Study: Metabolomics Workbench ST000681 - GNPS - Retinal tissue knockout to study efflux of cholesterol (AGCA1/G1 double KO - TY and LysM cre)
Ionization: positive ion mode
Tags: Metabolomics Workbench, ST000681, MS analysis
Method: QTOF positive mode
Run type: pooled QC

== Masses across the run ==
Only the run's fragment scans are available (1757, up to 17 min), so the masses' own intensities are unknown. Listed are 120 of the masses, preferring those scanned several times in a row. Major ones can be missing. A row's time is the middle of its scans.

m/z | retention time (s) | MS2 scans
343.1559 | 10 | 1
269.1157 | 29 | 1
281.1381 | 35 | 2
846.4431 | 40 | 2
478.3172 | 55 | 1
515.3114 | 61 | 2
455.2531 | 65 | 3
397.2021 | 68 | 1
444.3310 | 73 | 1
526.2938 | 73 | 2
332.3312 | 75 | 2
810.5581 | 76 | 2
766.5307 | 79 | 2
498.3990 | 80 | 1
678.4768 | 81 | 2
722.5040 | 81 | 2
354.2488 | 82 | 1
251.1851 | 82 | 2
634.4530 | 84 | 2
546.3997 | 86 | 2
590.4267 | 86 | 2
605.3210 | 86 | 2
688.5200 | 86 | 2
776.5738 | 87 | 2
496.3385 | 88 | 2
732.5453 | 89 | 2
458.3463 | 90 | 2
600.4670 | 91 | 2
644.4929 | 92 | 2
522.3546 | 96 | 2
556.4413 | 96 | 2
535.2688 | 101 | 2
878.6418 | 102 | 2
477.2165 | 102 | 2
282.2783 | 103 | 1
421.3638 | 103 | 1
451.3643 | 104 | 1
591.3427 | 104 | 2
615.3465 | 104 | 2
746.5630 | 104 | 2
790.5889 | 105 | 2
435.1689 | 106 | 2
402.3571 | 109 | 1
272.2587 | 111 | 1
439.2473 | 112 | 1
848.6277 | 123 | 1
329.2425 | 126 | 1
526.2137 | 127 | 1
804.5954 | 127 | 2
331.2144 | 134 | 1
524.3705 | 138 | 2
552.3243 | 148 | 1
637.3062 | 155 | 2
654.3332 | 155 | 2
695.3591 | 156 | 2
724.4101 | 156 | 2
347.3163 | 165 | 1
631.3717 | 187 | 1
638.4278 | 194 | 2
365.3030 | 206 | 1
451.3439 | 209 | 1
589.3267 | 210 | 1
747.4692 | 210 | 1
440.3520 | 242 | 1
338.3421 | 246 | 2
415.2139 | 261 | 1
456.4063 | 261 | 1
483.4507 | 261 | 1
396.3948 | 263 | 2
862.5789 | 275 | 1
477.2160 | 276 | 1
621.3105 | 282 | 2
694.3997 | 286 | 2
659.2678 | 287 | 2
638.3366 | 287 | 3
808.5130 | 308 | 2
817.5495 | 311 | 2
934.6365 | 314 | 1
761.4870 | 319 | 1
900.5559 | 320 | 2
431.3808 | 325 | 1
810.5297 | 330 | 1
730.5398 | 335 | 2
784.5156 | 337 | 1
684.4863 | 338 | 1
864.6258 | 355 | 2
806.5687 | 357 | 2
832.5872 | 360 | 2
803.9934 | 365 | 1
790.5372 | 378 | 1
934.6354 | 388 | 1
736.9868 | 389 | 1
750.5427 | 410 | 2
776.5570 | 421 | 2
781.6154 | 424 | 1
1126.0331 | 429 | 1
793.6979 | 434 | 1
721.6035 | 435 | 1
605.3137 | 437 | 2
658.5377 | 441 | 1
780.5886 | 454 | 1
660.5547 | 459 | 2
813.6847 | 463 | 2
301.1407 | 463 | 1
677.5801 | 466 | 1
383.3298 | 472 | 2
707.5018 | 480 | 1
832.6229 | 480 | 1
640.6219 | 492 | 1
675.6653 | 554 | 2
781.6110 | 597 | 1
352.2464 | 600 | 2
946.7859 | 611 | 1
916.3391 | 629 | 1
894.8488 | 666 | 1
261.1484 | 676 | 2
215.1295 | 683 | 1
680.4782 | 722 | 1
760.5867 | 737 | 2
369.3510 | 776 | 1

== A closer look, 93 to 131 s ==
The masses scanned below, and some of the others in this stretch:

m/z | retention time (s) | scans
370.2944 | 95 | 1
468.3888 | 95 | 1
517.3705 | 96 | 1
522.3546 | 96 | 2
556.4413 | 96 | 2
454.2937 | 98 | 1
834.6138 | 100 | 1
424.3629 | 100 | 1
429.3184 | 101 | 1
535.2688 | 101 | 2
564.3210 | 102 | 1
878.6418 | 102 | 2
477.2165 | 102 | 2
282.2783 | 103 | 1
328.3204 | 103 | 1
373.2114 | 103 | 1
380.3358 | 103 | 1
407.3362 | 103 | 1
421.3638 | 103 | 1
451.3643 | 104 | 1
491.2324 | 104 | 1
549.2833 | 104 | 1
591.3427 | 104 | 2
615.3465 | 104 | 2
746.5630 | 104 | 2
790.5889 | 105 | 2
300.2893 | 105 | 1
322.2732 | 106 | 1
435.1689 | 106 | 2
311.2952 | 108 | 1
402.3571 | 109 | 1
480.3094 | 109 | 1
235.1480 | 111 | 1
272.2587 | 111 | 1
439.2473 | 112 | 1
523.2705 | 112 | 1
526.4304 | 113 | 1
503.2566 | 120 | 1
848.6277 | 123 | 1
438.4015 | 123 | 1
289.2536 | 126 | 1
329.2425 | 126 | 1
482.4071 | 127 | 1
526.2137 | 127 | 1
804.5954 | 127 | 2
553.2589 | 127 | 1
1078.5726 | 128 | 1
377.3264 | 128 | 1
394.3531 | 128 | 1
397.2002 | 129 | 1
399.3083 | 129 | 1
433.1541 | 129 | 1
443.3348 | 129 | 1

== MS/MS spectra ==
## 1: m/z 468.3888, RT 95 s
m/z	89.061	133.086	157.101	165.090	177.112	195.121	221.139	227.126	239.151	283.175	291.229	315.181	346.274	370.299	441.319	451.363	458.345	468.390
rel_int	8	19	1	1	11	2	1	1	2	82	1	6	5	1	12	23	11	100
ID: Likely formula C24H50O7 ([M+NH4]+, ion C24H54NO7+). Likely class: Organooxygen compounds.
Peak formulas, by exact mass:
  283.175 C12H27O7+
  451.363 C24H51O7+
  468.390 C24H54NO7+ (precursor)
Structure candidates for C24H50O7 [M+NH4]+, most likely first:
  0.45 Hexaethylene glycol monododecyl ether, CCCCCCCCCCCCOCCOCCOCCOCCOCCOCCO
  0.04 CCCCCCCCCCC(C)OCCOCCOCCOCCOCCOCCO (in silico)
  0.03 CCCCCCCC(CCCC)OCCOCCOCCOCCOCCOCCO
  0.48 not listed

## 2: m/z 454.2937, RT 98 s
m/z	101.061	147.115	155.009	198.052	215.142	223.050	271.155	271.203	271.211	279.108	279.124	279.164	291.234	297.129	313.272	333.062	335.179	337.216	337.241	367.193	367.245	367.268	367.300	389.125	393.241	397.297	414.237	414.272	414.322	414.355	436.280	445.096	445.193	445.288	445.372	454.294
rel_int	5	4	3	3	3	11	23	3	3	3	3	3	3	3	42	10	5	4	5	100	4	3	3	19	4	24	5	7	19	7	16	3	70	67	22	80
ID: [M+H]+ of LPE 16:0, C21H44NO7P (rule-based lipid annotation). Branching and the place of the chain on the backbone are not determined.
Peak formulas, by exact mass:
  223.050 C11H12O3P+
  313.272 C19H37O3+
  393.241 C19H38O6P+
  436.280 C21H43NO6P+
  454.294 C21H45NO7P+ (precursor)

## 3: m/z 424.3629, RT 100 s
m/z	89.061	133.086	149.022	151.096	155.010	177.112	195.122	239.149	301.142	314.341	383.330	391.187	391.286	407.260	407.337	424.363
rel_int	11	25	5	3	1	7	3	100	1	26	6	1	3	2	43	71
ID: Ion formula C22H50NO6+; adduct and structure open.
Peak formulas, by exact mass:
  239.149 C10H23O6+
  314.341 C20H44NO+
  407.337 C22H47O6+
  424.363 C22H50NO6+ (precursor)

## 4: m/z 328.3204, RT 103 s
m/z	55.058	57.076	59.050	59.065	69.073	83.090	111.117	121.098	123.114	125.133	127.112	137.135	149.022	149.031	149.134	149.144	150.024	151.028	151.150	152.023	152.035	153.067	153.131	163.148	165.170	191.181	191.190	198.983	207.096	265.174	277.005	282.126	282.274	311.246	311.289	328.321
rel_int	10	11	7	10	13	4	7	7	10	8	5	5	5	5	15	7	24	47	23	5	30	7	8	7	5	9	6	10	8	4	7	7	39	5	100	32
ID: Tentative composition C20H42NO2+. Much of the strong signal is not assigned to this ion.

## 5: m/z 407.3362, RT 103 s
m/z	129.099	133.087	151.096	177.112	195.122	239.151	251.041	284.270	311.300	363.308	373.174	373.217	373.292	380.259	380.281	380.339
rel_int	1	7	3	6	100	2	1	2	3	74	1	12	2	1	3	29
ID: [M+H]+ of C22H46O6; a weak lead is Laureth-5, CCCCCCCCCCCCOCCOCCOCCOCCOCCO or something close to it. Likely class: Organooxygen compounds.
Peak formulas, by exact mass:
  195.122 C8H19O5+
  363.308 C20H43O5+

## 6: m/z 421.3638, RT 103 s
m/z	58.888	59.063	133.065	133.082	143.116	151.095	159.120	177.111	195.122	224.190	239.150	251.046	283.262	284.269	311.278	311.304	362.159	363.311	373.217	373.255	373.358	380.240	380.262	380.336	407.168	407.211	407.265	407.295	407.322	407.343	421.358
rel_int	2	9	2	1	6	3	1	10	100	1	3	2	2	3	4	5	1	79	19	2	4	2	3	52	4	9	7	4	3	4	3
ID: Ion formula C22H49N2O5+; adduct and structure open. This ion alone may not settle the call.
Peak formulas, by exact mass:
  195.122 C8H19O5+
  311.304 C19H39N2O+
  363.311 C20H43O5+
  421.358 C22H49N2O5+ (precursor)

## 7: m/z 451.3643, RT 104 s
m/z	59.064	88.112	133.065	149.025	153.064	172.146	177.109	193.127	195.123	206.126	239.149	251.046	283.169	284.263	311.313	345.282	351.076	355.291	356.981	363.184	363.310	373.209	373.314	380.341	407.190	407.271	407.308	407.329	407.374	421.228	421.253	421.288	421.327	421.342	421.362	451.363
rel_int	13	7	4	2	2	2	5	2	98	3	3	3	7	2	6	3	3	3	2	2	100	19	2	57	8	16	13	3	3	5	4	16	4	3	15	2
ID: Low-mass fragments fit 88.112 C5H14N+. Ranked ion formulas (unconfirmed): C25H47N4O3+ 0.08.

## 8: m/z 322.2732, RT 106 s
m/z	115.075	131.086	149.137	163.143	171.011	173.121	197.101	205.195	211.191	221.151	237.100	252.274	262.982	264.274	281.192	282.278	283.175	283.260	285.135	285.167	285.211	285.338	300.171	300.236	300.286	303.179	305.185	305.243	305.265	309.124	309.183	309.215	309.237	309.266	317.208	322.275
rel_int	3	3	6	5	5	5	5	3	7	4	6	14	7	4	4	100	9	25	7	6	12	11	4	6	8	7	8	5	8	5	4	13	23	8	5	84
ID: Ion formula C20H36NO2+; adduct and structure open.

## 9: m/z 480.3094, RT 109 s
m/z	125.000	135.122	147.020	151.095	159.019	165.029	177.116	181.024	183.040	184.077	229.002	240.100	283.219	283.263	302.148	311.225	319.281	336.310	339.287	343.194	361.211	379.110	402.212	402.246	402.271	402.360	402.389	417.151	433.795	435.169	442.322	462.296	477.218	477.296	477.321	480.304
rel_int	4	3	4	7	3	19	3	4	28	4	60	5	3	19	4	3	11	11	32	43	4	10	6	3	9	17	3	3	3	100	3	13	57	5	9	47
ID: LPE 18:1, C23H46NO7P, [M+H]+; lysophosphatidylethanolamine by its class-specific fragments.
Peak formulas, by exact mass:
  147.020 C5H8O3P+
  183.040 C5H12O5P+
  240.100 C8H19NO5P+
  283.263 C18H35O2+
  339.287 C21H39O3+
  462.296 C23H45NO6P+
  480.304 C23H47NO7P+ (precursor)

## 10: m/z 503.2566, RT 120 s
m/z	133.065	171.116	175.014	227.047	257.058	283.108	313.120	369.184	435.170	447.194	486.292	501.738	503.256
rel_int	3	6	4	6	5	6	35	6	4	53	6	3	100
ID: Losses from the precursor: C4H8 to 447.194. Ranked ion formulas (unconfirmed): C27H39N2O5S+ 0.14; C28H40O6P+ 0.14.

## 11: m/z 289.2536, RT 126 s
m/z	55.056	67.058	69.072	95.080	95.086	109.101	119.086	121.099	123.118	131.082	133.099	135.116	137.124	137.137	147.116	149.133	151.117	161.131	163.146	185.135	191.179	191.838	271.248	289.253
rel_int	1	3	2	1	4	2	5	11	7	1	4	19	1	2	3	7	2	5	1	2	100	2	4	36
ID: Ion formula C20H33O+; adduct and structure open.
Peak formulas, by exact mass:
  119.086 C9H11+
  135.116 C10H15+
  149.133 C11H17+
  191.179 C14H23+
  289.253 C20H33O+ (precursor)

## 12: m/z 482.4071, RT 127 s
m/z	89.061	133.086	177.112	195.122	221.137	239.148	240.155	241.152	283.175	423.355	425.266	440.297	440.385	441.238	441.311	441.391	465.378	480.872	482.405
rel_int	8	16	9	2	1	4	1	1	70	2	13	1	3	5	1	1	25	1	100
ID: Likely formula C25H52O7 ([M+NH4]+, ion C25H56NO7+).
Peak formulas, by exact mass:
  239.148 C10H23O6+
  283.175 C12H27O7+
  465.378 C25H53O7+
  482.405 C25H56NO7+ (precursor)
Structure candidates for C25H52O7 [M+NH4]+, most likely first:
  0.22 CCCCCCCCCCCCCOCCOCCOCCOCCOCCOCCO
  0.10 CCCCCCCCCCCC(C)OCCOCCOCCOCCOCCOCCO (in silico)
  0.68 not listed

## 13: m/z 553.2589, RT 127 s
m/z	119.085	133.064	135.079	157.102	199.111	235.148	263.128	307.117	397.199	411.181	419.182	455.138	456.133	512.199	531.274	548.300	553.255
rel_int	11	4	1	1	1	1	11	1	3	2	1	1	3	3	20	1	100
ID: Likely formula C33H38O6 ([M+Na]+, ion C33H38NaO6+). This ion alone may not settle the call.
Peak formulas, by exact mass:
  119.085 C9H11+
  133.064 C9H9O+
  135.079 C9H11O+
  235.148 C18H19+
  263.128 C15H19O4+
  307.117 C16H19O6+
  411.181 C24H27O6+
  419.182 C24H28NaO5+
  553.255 C33H38NaO6+ (precursor)

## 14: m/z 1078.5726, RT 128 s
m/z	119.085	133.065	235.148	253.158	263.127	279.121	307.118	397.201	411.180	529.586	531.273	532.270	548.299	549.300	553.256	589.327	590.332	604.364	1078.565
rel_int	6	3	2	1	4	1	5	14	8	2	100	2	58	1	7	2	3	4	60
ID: Appears at about the same time as scan 13, and the two masses fit one molecule, C33H38O6, as [M+Na]+ there and [2M+NH4]+ here. That would make the ion C66H80NO12+.

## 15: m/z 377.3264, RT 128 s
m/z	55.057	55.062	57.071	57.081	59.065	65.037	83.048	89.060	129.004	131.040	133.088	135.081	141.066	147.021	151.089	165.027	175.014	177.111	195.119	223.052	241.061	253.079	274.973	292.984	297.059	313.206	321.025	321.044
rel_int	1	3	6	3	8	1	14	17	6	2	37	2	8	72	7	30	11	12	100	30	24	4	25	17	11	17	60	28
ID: Likely formula C21H44O5 ([M+H]+, ion C21H45O5+). Much of the strong signal is not assigned to this ion.

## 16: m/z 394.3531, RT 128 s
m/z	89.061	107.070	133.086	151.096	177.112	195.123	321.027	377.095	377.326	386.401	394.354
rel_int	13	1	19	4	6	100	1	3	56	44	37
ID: Elutes with scan 15, and the two masses fit one molecule, C21H44O5, as [M+H]+ there and [M+NH4]+ here. That would make the ion C21H48NO5+.
Peak formulas, by exact mass:
  195.123 C8H19O5+
  377.326 C21H45O5+
  394.354 C21H48NO5+ (precursor)
Structure candidates for C21H44O5 [M+NH4]+, most likely first:
  0.26 2-[2-[2-(2-tridecoxyethoxy)ethoxy]ethoxy]ethanol, CCCCCCCCCCCCCOCCOCCOCCOCCO
  0.03 2-[2-[2-[2-(11-methyldodecoxy)ethoxy]ethoxy]ethoxy]ethanol, CC(C)CCCCCCCCCCOCCOCCOCCOCCO
  0.71 not listed

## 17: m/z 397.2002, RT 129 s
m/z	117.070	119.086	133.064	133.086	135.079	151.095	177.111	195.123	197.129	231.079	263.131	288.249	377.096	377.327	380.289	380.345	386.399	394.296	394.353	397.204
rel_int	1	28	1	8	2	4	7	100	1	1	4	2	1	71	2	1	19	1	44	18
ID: Tentative composition C24H29O5+. The call may need more than this one scan.

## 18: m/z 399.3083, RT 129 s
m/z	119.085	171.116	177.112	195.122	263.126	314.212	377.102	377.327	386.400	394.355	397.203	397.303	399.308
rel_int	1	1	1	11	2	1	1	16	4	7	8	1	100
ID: Appears at about the same time as scan 15, and together they fit one molecule, C21H44O5, as [M+H]+ there and [M+Na]+ here. So this ion is probably C21H44NaO5+.

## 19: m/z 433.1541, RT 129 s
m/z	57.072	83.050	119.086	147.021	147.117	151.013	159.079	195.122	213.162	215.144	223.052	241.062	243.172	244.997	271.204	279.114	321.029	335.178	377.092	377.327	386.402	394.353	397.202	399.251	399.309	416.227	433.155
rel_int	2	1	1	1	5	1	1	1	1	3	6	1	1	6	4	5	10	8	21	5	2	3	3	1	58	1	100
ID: Losses from the precursor: C4H8 to 377.092, H3PO4 to 335.178. Low-mass fragments fit 147.117 C11H15+.

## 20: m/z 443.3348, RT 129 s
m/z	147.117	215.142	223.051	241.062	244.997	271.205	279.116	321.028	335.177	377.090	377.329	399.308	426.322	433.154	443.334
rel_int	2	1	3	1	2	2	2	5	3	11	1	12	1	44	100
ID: Tentative composition C23H48NaO6+. This ion alone may not settle the call.

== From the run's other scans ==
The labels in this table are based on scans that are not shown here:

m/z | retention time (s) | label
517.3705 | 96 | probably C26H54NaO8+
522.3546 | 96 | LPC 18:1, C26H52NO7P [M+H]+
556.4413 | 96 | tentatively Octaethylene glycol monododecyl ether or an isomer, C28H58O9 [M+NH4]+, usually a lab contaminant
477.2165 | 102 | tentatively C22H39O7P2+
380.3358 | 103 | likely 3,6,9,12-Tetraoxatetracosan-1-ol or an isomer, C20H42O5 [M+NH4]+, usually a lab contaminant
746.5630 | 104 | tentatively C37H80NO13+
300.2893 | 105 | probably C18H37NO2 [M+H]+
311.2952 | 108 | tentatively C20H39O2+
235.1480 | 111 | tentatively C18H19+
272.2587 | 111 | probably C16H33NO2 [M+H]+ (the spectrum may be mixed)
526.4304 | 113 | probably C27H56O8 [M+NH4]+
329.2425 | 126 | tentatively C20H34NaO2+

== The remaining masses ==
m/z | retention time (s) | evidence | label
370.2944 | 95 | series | probably an ethoxylated polymer, in a series with steps of C2H4O
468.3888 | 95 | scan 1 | probably C24H50O7 [M+NH4]+, in a PEG-type series, so probably a contaminant
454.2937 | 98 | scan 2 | LPE 16:0, C21H44NO7P [M+H]+
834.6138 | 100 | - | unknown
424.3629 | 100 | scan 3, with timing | probably [M+NH4]+ of the molecule that gives 407.3362 (tentatively Laureth-5 or an isomer), usually a lab contaminant
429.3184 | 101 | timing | probably [M+Na]+ of the molecule that gives 407.3362 (tentatively Laureth-5 or an isomer), usually a lab contaminant
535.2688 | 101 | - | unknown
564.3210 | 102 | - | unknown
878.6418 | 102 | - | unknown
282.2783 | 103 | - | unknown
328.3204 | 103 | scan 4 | tentatively C20H42NO2+ (the spectrum may be mixed)
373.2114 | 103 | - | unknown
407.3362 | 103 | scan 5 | tentatively Laureth-5 or an isomer, C22H46O6 [M+H]+, usually a lab contaminant
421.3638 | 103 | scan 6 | probably C22H49N2O5+
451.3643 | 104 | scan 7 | unknown
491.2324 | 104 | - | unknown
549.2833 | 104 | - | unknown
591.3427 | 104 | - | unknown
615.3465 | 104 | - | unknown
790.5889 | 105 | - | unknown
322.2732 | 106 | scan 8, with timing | C20H36NO2+, though it may just be [M+Na]+ of the molecule that gives 300.2893 (C18H37NO2)
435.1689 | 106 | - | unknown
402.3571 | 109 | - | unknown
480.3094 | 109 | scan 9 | LPE 18:1, C23H46NO7P [M+H]+
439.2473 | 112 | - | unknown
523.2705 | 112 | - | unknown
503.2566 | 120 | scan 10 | unknown
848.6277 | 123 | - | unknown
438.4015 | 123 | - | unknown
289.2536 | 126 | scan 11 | C20H33O+
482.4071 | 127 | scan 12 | probably C25H52O7 [M+NH4]+
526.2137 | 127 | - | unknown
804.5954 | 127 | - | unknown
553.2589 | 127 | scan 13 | probably C33H38O6 [M+Na]+
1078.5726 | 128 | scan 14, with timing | probably [2M+NH4]+ of the molecule that gives 553.2589 (C33H38O6)
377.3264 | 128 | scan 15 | probably C21H44O5 [M+H]+ (the spectrum may be mixed)
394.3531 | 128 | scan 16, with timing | probably [M+NH4]+ of the molecule that gives 377.3264 (C21H44O5)
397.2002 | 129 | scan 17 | tentatively C24H29O5+
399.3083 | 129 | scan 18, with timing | probably [M+Na]+ of the molecule that gives 377.3264 (C21H44O5)
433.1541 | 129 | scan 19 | unknown
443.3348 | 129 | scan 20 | tentatively C23H48NaO6+, in a PEG-type series, so probably a contaminant

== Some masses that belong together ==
- At 103 s, 3 masses probably come from one molecule, tentatively Laureth-5 or an isomer (C22H46O6), usually a lab contaminant: 407.3362 [M+H]+, 429.3184 [M+Na]+ and 424.3629 [M+NH4]+.
- At 127 s, 2 masses probably come from one molecule, C33H38O6: 553.2589 [M+Na]+ and 1078.5726 [2M+NH4]+.
- At 128 s, 3 masses probably come from one molecule, C21H44O5: 377.3264 [M+H]+, 399.3083 [M+Na]+ and 394.3531 [M+NH4]+.